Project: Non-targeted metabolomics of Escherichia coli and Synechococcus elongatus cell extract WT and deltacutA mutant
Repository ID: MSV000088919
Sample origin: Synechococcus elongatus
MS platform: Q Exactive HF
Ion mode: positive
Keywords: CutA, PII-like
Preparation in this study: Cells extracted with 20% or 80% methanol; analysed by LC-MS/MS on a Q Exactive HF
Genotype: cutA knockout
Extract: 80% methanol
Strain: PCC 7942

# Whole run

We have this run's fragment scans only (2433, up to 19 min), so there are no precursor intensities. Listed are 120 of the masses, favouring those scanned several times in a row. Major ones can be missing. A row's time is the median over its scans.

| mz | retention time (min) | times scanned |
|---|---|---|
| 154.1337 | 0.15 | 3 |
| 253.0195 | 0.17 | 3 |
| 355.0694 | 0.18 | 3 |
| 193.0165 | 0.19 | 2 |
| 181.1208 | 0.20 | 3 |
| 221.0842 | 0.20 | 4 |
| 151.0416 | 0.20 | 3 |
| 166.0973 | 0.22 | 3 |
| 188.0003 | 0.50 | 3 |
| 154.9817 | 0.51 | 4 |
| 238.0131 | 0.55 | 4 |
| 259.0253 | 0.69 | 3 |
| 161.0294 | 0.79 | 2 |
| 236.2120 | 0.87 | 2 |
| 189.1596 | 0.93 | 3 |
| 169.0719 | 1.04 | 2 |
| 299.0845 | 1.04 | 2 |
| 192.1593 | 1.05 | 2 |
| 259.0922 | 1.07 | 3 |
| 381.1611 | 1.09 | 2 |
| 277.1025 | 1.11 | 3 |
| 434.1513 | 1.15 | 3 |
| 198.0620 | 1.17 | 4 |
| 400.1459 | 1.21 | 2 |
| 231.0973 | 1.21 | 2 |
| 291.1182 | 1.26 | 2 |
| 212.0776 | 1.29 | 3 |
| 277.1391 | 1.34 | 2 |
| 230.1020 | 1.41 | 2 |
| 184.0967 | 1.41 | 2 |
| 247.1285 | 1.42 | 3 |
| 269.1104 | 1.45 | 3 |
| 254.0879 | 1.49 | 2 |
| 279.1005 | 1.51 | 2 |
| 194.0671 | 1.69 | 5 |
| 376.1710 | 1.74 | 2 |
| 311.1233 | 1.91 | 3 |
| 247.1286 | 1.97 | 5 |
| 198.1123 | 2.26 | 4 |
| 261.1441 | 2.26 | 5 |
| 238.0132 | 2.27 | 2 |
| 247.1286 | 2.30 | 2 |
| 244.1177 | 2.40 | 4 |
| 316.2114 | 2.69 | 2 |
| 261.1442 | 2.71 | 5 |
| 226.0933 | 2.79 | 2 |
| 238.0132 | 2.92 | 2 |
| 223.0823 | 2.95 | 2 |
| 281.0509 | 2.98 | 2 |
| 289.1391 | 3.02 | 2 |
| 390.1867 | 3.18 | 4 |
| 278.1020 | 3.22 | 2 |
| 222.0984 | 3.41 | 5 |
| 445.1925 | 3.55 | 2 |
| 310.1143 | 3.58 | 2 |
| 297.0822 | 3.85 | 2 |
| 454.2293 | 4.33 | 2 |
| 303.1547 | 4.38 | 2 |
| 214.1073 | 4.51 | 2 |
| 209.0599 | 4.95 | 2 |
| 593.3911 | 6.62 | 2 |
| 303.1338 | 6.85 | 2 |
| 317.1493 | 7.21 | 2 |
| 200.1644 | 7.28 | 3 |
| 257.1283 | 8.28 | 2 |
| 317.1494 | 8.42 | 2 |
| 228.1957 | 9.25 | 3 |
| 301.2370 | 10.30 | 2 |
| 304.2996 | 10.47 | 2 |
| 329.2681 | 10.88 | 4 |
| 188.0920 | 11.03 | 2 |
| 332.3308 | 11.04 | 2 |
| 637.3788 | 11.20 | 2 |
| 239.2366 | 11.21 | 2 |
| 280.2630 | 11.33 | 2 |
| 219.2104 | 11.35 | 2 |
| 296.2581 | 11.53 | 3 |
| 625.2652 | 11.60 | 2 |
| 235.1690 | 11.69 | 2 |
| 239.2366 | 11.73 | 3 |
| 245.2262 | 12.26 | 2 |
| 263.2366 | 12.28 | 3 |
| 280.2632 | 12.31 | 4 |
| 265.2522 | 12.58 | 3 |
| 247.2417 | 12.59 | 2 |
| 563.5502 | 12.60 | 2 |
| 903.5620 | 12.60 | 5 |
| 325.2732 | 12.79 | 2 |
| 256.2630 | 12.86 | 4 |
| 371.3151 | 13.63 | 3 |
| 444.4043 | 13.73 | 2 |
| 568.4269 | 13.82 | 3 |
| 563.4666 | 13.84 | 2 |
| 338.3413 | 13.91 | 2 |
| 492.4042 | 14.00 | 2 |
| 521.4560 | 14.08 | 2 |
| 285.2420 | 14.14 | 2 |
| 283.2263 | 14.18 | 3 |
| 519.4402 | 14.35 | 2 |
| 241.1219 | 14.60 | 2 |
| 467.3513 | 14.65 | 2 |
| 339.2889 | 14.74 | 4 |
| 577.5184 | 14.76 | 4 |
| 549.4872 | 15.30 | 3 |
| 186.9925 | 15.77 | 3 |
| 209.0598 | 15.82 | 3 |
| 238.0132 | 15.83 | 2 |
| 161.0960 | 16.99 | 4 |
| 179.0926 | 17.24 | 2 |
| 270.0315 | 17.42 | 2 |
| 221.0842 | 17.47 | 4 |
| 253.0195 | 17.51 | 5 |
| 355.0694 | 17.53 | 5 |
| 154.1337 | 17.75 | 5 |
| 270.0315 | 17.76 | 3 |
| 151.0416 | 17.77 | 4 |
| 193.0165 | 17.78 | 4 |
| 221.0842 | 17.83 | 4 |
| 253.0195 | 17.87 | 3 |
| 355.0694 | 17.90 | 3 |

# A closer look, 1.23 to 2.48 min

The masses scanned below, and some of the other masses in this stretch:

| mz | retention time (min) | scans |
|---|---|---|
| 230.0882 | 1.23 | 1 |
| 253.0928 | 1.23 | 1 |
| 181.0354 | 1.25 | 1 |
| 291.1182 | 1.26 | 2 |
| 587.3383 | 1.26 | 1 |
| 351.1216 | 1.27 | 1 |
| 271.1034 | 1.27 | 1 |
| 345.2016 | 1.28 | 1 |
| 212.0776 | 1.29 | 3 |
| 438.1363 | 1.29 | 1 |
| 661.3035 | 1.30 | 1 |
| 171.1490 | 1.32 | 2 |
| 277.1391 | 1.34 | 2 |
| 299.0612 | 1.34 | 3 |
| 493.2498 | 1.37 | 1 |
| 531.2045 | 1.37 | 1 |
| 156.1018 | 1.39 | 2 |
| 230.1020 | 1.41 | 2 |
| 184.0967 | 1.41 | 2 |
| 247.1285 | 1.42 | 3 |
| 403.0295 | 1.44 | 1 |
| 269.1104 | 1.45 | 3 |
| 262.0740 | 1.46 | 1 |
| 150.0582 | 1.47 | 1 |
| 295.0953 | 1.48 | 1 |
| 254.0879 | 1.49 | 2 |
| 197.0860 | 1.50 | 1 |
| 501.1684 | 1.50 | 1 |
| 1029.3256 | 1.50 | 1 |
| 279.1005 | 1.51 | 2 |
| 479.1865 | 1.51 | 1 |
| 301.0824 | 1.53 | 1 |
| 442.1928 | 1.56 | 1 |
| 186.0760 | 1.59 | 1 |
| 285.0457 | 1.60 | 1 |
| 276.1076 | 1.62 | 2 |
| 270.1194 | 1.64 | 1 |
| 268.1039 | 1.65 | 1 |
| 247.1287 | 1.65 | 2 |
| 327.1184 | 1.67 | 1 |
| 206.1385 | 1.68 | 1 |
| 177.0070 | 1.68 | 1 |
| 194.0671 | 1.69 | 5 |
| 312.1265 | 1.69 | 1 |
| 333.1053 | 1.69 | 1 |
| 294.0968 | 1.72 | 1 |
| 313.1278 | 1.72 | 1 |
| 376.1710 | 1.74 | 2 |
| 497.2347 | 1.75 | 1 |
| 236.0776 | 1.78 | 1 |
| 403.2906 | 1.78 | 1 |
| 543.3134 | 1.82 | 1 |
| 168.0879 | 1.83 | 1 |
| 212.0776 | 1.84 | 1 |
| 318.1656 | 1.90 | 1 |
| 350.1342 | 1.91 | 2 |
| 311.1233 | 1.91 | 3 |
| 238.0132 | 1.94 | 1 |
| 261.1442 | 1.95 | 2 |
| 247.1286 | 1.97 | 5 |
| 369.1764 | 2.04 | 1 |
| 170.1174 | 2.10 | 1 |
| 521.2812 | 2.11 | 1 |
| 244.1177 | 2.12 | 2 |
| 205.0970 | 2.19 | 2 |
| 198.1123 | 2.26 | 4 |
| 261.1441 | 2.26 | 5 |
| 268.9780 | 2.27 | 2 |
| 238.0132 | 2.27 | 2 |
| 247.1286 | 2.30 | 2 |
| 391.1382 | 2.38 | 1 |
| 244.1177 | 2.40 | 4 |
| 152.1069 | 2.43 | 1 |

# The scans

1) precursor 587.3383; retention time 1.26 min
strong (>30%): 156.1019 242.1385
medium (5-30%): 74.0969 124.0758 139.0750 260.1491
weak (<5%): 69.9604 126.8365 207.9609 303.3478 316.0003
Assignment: Fragments with one fitting formula: 156.1019 C8H14NO2+, 124.0758 C7H10NO+, 74.0969 C4H12N+. Tentative formulas, best first: C25H51N2O13+, score 0.19. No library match.

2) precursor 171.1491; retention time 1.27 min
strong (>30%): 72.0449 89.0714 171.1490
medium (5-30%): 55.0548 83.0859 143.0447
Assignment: Ion C9H19N2O+, likely [M+H]+ of C9H18N2O; structure open. Estimated probability 0.90.
Candidates for C9H18N2O [M+H]+, with the chance of each: 3-Cyclohexyl-1,1-dimethylurea, CN(C)C(=O)NC1CCCCC1 (28%); not listed (72%)

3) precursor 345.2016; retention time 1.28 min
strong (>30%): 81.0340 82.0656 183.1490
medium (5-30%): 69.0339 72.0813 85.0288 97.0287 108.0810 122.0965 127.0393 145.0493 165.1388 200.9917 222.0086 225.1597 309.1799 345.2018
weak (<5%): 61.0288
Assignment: Mass differences fit C6H10O5 to 183.1490. Ion C16H29N2O6+, likely [M+H]+ of C16H28N2O6; structure open. Estimated probability 0.77.

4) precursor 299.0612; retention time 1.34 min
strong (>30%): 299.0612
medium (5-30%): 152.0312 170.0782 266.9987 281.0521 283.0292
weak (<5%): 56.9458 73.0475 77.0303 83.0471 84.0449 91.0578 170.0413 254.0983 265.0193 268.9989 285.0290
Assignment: Mass differences fit H2O to 281.0521. Fragments with one fitting formula: 84.0449 C4H6NO+. No confident formula. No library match.

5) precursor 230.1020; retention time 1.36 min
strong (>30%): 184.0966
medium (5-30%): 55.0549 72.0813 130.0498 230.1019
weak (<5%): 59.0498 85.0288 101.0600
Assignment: Mass differences fit CH2O2 to 184.0966. Ion C10H16NO5+, likely [M+H]+ of C10H15NO5; structure open. Estimated probability 0.82. Likely class: Carboxylic acids and derivatives.
Candidates for C10H15NO5 [M+H]+, with the chance of each: CC(C)C(C(=O)O)N1C(=O)CCC1C(=O)O (in silico) (16%); CC(C)C(C(=O)O)N1CC(C(=O)O)CC1=O (5%); not listed (79%)

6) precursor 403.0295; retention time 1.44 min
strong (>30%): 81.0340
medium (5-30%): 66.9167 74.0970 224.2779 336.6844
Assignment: Fragments: 81.0340 C5H5O+, 74.0970 C4H12N+. [M+H]+ of C10H16N2O11P2; probably TDP, Cc1cn(C2CC(O)C(COP(=O)(O)OP(=O)(O)O)O2)c(=O)[nH]c1=O or a near isomer. Estimated probability 0.84.
Candidates for C10H16N2O11P2 [M+H]+, with the chance of each: TDP, Cc1cn(C2CC(O)C(COP(=O)(O)OP(=O)(O)O)O2)c(=O)[nH]c1=O (48%); Thymidine-3',5'-diphosphate, Cc1cn(C2CC(OP(=O)(O)O)C(COP(=O)(O)O)O2)c(=O)[nH]c1=O (30%); not listed (22%)

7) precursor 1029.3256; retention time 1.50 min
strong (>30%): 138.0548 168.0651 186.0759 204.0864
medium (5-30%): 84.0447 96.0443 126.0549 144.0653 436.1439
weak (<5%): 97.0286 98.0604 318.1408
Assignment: Fragments with one fitting formula: 138.0548 C7H8NO2+, 126.0549 C6H8NO2+, 96.0443 C5H6NO+, 84.0447 C4H6NO+. No confident formula. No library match.

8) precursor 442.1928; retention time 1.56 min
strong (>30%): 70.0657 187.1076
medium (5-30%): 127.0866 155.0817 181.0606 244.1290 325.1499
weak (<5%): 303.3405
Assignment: Ion C18H28N5O8+, likely [M+H]+ of C18H27N5O8; structure open. Estimated probability 0.84.
Candidates for C18H27N5O8 [M+H]+, with the chance of each: CC(NC(=O)C1CCCN1C(=O)CNC(=O)C(CO)NC(=O)C1CCC(=O)N1)C(=O)O (in silico) (18%); not listed (82%)

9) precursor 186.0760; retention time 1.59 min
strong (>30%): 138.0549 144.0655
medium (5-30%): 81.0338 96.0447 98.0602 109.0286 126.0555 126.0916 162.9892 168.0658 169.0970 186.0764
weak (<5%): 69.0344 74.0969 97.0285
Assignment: The ion is C8H12NO4+. Estimated probability 1.00. Likely class: Organooxygen compounds.

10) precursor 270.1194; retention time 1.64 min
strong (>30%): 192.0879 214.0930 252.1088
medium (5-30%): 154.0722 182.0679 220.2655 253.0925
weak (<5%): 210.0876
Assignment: Ion C10H16N5O4+, likely [M+H]+ of C10H15N5O4; structure open. Estimated probability 0.94.

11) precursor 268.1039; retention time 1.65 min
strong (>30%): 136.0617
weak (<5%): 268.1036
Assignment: Mass differences fit C5H8O4 to 136.0617. Ion C10H14N5O4+, likely [M+H]+ of C10H13N5O4; structure open. Estimated probability 0.71.
Candidates for C10H13N5O4 [M+H]+, with the chance of each: 2-(hydroxymethyl)-5-(2-imino-1H-purin-9-yl)oxolane-3,4-diol, N=c1nc2c(c[nH]1)ncn2C1OC(CO)C(O)C1O (24%); Adenosine, Nc1ncnc2c1ncn2C1OC(CO)C(O)C1O (8%); Nc1nncc2c1ncn2C1OC(CO)C(O)C1O (5%); 2-(6-aminopurin-9-yl)-5-methoxyoxolane-3,4-diol, COC1OC(n2cnc3c(N)ncnc32)C(O)C1O (4%); not listed (59%)

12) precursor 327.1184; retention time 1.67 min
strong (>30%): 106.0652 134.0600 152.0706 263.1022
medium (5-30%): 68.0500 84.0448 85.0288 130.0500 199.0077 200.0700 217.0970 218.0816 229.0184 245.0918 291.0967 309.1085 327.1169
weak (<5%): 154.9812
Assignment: Ion C14H19N2O7+, likely [M+H]+ of C14H18N2O7; structure open. Estimated probability 0.96.

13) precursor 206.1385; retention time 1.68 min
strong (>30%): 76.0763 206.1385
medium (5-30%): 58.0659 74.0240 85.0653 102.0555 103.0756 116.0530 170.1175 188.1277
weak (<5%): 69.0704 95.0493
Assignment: Neutral losses: H2O (water) to 188.1277. [M+H]+, C9H19NO4, OCCCNC(=O)C(O)C(C)(C)CO, Dexpanthenol [level 2]. (Fatty Acyls)

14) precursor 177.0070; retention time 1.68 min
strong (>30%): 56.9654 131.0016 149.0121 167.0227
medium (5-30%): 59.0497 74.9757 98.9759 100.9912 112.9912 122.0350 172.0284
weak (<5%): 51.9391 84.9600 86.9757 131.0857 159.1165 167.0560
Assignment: Reads as calcium adduct ion (CaC4H9O5+). Estimated probability 0.97.

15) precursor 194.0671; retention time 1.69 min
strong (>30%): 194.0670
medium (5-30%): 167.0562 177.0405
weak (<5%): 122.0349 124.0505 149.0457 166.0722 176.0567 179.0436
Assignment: Ion C7H8N5O2+, likely [M+H]+ of C7H7N5O2; structure open. Estimated probability 1.00. Likely class: Pteridines and derivatives.
Candidates for C7H7N5O2 [M+H]+, with the chance of each: 6-(hydroxymethyl)-2-imino-1H-pteridin-4-ol, N=c1nc(O)c2nc(CO)cnc2[nH]1 (43%); 2-amino-3-methyl-5H-pteridine-4,6-dione, Cn1c(N)nc2ncc(=O)[nH]c2c1=O (8%); 2-amino-7-methyl-3,5-dihydropteridine-4,6-dione, Cc1nc2[nH]c(=N)nc(O)c2[nH]c1=O (5%); 2-amino-3-methyl-8H-pteridine-4,7-dione, Cn1c(N)nc2[nH]c(=O)cnc2c1=O (3%); not listed (41%)

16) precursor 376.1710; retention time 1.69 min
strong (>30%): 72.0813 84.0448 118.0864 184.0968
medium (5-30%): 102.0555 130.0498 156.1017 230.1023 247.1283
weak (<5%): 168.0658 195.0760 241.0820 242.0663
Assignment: Fragments: 118.0864 C5H12NO2+, 72.0813 C4H10N+. Ion C15H26N3O8+, likely [M+H]+ of C15H25N3O8; structure open. Estimated probability 0.99.
Candidates for C15H25N3O8 [M+H]+, with the chance of each: CC(C)C(NC(=O)CCC(NC(=O)CCC(N)C(=O)O)C(=O)O)C(=O)O (in silico) (19%); not listed (81%)

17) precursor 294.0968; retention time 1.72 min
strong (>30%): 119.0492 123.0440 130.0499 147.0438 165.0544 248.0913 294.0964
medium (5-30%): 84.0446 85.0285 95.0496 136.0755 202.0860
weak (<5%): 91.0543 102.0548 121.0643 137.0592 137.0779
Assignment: Mass differences fit CH2O2 to 248.0913, C5H7NO3 to 165.0544. Peaks explained: 248.0913 C13H14NO4+, 165.0544 C9H9O3+, 130.0499 C5H8NO3+, 123.0440 C7H7O2+. Ion C14H16NO6+, likely [M+H]+ of C14H15NO6; structure open. Estimated probability 0.77. Likely class: Carboxylic acids and derivatives.
Candidates for C14H15NO6 [M+H]+, with the chance of each: O=C(O)C1CC(=O)N(C(Cc2ccc(O)cc2)C(=O)O)C1 (22%); O=C(O)C1CCC(=O)N1C(Cc1ccc(O)cc1)C(=O)O (in silico) (15%); not listed (63%)

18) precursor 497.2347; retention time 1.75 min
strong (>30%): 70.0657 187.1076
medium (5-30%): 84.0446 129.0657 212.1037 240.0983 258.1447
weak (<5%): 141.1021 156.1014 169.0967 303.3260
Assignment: Fragments: 258.1447 C11H20N3O4+, 240.0983 C10H14N3O4+, 187.1076 C8H15N2O3+, 129.0657 C5H9N2O2+, 84.0446 C4H6NO+, 70.0657 C4H8N+. Ion C21H33N6O8+, likely [M+H]+ of C21H32N6O8; structure open. Estimated probability 0.98.
Candidates for C21H32N6O8 [M+H]+, with the chance of each: CC(NC(=O)C1CCCN1C(=O)C(C)NC(=O)C(CCC(N)=O)NC(=O)C1CCC(=O)N1)C(=O)O (in silico) (22%); not listed (78%)

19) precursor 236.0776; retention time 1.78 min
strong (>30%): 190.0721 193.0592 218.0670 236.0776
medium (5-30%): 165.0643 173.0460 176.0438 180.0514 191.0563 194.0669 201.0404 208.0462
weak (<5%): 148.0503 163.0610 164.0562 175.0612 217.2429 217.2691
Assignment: Ion C9H10N5O3+, likely [M+H]+ of C9H9N5O3; structure open. Estimated probability 0.95. Likely class: Pteridines and derivatives.
Candidates for C9H9N5O3 [M+H]+, with the chance of each: 2-amino-6-(1-hydroxy-2-oxopropyl)-3H-pteridin-4-one, CC(=O)C(O)c1cnc2nc(N)[nH]c(=O)c2n1 (25%); CC(O)=Cc1nc2c(=O)[nH]c(N)nc2[nH]c1=O (7%); not listed (68%)

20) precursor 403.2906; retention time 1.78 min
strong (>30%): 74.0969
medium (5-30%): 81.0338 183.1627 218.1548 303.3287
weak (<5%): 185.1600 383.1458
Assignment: Fragments with one fitting formula: 81.0338 C5H5O+, 74.0969 C4H12N+. Tentative formulas, best first: C19H39N4O5+, score 0.35. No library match.

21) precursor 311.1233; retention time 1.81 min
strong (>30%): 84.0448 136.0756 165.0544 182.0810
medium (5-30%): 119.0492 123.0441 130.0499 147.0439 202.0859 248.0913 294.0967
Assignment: C14H18N2O6, seen as [M+H]+. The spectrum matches Glutamyltyrosine, NC(CCC(=O)NC(Cc1ccc(O)cc1)C(=O)O)C(=O)O (MSI level 2). Belongs to Organic acids and derivatives / Carboxylic acids and derivatives.

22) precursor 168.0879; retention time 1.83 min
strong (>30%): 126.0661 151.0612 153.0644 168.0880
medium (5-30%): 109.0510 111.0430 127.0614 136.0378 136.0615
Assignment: Mass differences fit NH3 to 151.0612, CH4O to 136.0615. Ion C6H10N5O+, likely [M+H]+ of C6H9N5O; structure open. Estimated probability 0.88.
Candidates for C6H9N5O [M+H]+, with the chance of each: COC1=C2NC=NC2N=C(N)N1 (in silico) (10%); not listed (90%)

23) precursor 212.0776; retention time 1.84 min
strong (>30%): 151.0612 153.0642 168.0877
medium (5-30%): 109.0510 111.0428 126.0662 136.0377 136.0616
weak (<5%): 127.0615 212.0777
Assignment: Ion C7H10N5O3+, likely [M+H]+ of C7H9N5O3; structure open. Estimated probability 0.94.

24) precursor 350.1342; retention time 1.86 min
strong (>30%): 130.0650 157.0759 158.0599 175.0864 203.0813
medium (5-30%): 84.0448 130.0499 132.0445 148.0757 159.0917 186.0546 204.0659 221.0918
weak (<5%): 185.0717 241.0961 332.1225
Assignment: Ion C16H20N3O6+, likely [M+H]+ of C16H19N3O6; structure open. Estimated probability 0.98.
Candidates for C16H19N3O6 [M+H]+, with the chance of each: NC(CCC(=O)NC(CC1C(=O)Nc2ccccc21)C(=O)O)C(=O)O (in silico) (14%); not listed (86%)

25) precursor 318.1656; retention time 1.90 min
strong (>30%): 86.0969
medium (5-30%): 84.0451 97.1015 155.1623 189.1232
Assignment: Mass differences fit C5H7NO3 to 189.1232. Fragments: 189.1232 C8H17N2O3+, 86.0969 C5H12N+. Best ion formula, uncertain: C13H24N3O6+. Estimated probability 0.59.
Candidates for C13H23N3O6 [M+H]+, with the chance of each: Leu-Gly-Glu, CC(C)CC(N)C(=O)NCC(=O)NC(CCC(=O)O)C(=O)O (12%); gamma-Glu-Leu-Gly, CC(C)CC(NC(=O)CCC(N)C(=O)O)C(=O)NCC(=O)O (4%); Leu-Glu-Gly, CC(C)CC(N)C(=O)NC(CCC(=O)O)C(=O)NCC(=O)O (4%); not listed (80%)

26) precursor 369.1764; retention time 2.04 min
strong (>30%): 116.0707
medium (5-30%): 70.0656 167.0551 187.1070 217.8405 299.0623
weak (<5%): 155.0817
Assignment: Fragment formulas: 167.0551 C5H11O6+, 116.0707 C5H10NO2+, 70.0656 C4H8N+. Ion C16H25N4O6+, likely [M+H]+ of C16H24N4O6; structure open. Estimated probability 0.96.
Candidates for C16H24N4O6 [M+H]+, with the chance of each: CC(NC(=O)C1CCC(=O)N1)C(=O)NC(C)C(=O)N1CCCC1C(=O)O (in silico) (20%); not listed (80%)

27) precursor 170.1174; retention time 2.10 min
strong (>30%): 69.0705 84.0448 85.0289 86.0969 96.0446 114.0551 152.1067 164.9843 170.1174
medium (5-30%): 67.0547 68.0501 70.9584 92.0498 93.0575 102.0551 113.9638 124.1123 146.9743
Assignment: The ion is C9H16NO2+. Estimated probability 0.96.

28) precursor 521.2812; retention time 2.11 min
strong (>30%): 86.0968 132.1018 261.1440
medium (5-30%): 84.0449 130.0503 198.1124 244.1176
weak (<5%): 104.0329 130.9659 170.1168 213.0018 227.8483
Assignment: The ion is C22H41N4O10+. Estimated probability 0.99. Likely class: Carboxylic acids and derivatives.

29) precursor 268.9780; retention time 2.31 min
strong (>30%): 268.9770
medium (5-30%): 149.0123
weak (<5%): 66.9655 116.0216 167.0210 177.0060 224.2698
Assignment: Reads as siloxane background ion. A better scan would help confirm this. Estimated probability 0.93.

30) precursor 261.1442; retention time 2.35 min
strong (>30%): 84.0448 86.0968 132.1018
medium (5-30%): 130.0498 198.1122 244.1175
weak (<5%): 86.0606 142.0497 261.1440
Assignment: Neutral formula C11H20N2O5 ([M+H]+); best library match gamma-Glutamylleucine, SMILES C(O)(CCC(N)C(=O)O)=NC(CC(C)C)C(=O)O. A positional isomer or stereoisomer could give the same spectrum. Belongs to Carboxylic acids and derivatives.

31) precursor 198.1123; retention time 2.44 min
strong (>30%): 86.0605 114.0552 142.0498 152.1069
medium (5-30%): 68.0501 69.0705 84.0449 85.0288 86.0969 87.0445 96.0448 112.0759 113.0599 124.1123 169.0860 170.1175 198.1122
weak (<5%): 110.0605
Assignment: Peaks explained: 170.1175 C9H16NO2+, 152.1069 C9H14NO+, 142.0498 C6H8NO3+, 114.0552 C5H8NO2+, 96.0448 C5H6NO+, 86.0605 C4H8NO+. The ion is C10H16NO3+. Estimated probability 0.99.

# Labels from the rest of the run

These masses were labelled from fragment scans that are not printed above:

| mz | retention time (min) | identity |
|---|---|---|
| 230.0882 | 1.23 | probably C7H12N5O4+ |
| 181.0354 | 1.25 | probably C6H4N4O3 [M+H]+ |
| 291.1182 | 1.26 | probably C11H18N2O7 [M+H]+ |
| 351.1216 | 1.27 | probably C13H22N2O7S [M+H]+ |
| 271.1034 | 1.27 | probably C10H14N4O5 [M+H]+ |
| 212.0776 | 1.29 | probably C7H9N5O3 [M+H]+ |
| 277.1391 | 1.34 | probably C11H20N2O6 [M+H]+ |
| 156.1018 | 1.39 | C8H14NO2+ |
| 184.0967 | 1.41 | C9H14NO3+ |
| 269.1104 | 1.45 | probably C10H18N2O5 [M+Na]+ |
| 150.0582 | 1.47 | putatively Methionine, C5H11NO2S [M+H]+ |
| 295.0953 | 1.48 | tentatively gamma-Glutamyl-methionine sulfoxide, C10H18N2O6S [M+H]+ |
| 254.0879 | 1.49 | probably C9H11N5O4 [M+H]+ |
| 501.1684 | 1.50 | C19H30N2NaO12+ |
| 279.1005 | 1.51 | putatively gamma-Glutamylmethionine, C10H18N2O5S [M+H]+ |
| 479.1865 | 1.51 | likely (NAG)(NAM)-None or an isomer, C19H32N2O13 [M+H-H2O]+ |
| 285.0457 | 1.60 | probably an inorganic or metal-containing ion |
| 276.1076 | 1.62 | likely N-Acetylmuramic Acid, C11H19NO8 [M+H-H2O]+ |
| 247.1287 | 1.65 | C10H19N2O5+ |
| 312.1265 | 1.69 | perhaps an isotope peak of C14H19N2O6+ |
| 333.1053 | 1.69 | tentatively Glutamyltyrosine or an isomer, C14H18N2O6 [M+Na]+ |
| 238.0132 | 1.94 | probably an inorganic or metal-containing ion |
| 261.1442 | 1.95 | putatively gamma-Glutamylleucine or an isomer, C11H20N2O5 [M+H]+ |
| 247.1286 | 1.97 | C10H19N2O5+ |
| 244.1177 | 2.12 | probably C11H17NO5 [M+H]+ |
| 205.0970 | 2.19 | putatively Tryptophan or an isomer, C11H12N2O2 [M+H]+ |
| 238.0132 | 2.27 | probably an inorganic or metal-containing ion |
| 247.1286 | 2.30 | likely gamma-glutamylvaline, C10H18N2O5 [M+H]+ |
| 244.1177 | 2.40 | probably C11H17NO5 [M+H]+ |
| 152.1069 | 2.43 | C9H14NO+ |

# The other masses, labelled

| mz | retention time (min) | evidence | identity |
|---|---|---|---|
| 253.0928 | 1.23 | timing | probably [M+H-H2O]+ of the molecule that gives 271.1034 (C10H14N4O5) |
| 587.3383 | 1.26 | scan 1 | unlabelled |
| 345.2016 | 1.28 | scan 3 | probably C16H28N2O6 [M+H]+ |
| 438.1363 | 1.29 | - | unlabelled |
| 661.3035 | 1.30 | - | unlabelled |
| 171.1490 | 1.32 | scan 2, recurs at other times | probably C9H18N2O [M+H]+ (perhaps background, or a peak's tail) |
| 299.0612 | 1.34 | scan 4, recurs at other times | unlabelled (perhaps background, or a peak's tail) |
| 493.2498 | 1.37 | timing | probably [2M+H]+ of the molecule that gives 269.1104 (C10H18N2O5) |
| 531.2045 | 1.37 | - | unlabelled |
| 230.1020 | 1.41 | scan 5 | probably C10H15NO5 [M+H]+ |
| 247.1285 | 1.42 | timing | probably [M+NH4]+ of the molecule that gives 230.1020 (C10H15NO5) |
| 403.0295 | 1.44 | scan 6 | likely TDP or an isomer, C10H16N2O11P2 [M+H]+ |
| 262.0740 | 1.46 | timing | probably [M+H-NH3]+ of the molecule that gives 279.1005 (putatively gamma-Glutamylmethionine) |
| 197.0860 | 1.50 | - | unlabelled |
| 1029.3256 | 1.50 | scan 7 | unlabelled |
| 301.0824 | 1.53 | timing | probably [M+Na]+ of the molecule that gives 279.1005 (putatively gamma-Glutamylmethionine) |
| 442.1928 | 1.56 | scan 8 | probably C18H27N5O8 [M+H]+ |
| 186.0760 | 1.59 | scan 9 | C8H12NO4+ |
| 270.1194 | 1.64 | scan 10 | probably C10H15N5O4 [M+H]+ |
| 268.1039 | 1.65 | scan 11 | probably C10H13N5O4 [M+H]+ |
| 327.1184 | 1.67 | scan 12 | probably C14H18N2O7 [M+H]+ |
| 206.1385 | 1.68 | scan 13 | putatively Dexpanthenol, C9H19NO4 [M+H]+ |
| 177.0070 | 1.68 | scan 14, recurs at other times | probably a calcium adduct ion (perhaps background, or a peak's tail) |
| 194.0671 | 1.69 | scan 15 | probably C7H7N5O2 [M+H]+ |
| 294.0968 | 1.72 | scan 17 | probably C14H15NO6 [M+H]+ |
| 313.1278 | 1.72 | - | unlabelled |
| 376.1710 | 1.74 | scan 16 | probably C15H25N3O8 [M+H]+ |
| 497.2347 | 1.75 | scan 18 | probably C21H32N6O8 [M+H]+ |
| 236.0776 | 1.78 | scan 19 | probably C9H9N5O3 [M+H]+ |
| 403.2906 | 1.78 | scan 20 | unlabelled |
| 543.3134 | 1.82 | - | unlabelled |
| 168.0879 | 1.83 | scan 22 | probably C6H9N5O [M+H]+ |
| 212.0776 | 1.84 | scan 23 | probably C7H9N5O3 [M+H]+ |
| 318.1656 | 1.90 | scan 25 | tentatively C13H24N3O6+ |
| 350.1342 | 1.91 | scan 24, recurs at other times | probably C16H19N3O6 [M+H]+ (perhaps background, or a peak's tail) |
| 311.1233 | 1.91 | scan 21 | putatively Glutamyltyrosine, C14H18N2O6 [M+H]+ |
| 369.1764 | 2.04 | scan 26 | probably C16H24N4O6 [M+H]+ |
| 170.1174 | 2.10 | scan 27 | C9H16NO2+ |
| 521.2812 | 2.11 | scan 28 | C22H41N4O10+ |
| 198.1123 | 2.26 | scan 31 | C10H16NO3+ |
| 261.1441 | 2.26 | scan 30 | putatively gamma-Glutamylleucine or an isomer, C11H20N2O5 [M+H]+ |
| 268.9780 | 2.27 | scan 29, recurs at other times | probably a siloxane background ion (perhaps background, or a peak's tail) |
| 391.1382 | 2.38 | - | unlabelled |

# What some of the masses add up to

- At 1.27 min, 2 masses probably come from one molecule, C10H14N4O5: 271.1034 [M+H]+ and 253.0928 [M+H-H2O]+.
- At 1.41 min, 2 masses probably come from one molecule, C10H15NO5: 230.1020 [M+H]+ and 247.1285 [M+NH4]+.
- At 1.45 min, 2 masses probably come from one molecule, C10H18N2O5: 269.1104 [M+Na]+ and 493.2498 [2M+H]+.
- At 1.51 min, 3 masses probably come from one molecule, putatively gamma-Glutamylmethionine (C10H18N2O5S): 279.1005 [M+H]+, 301.0824 [M+Na]+ and 262.0740 [M+H-NH3]+.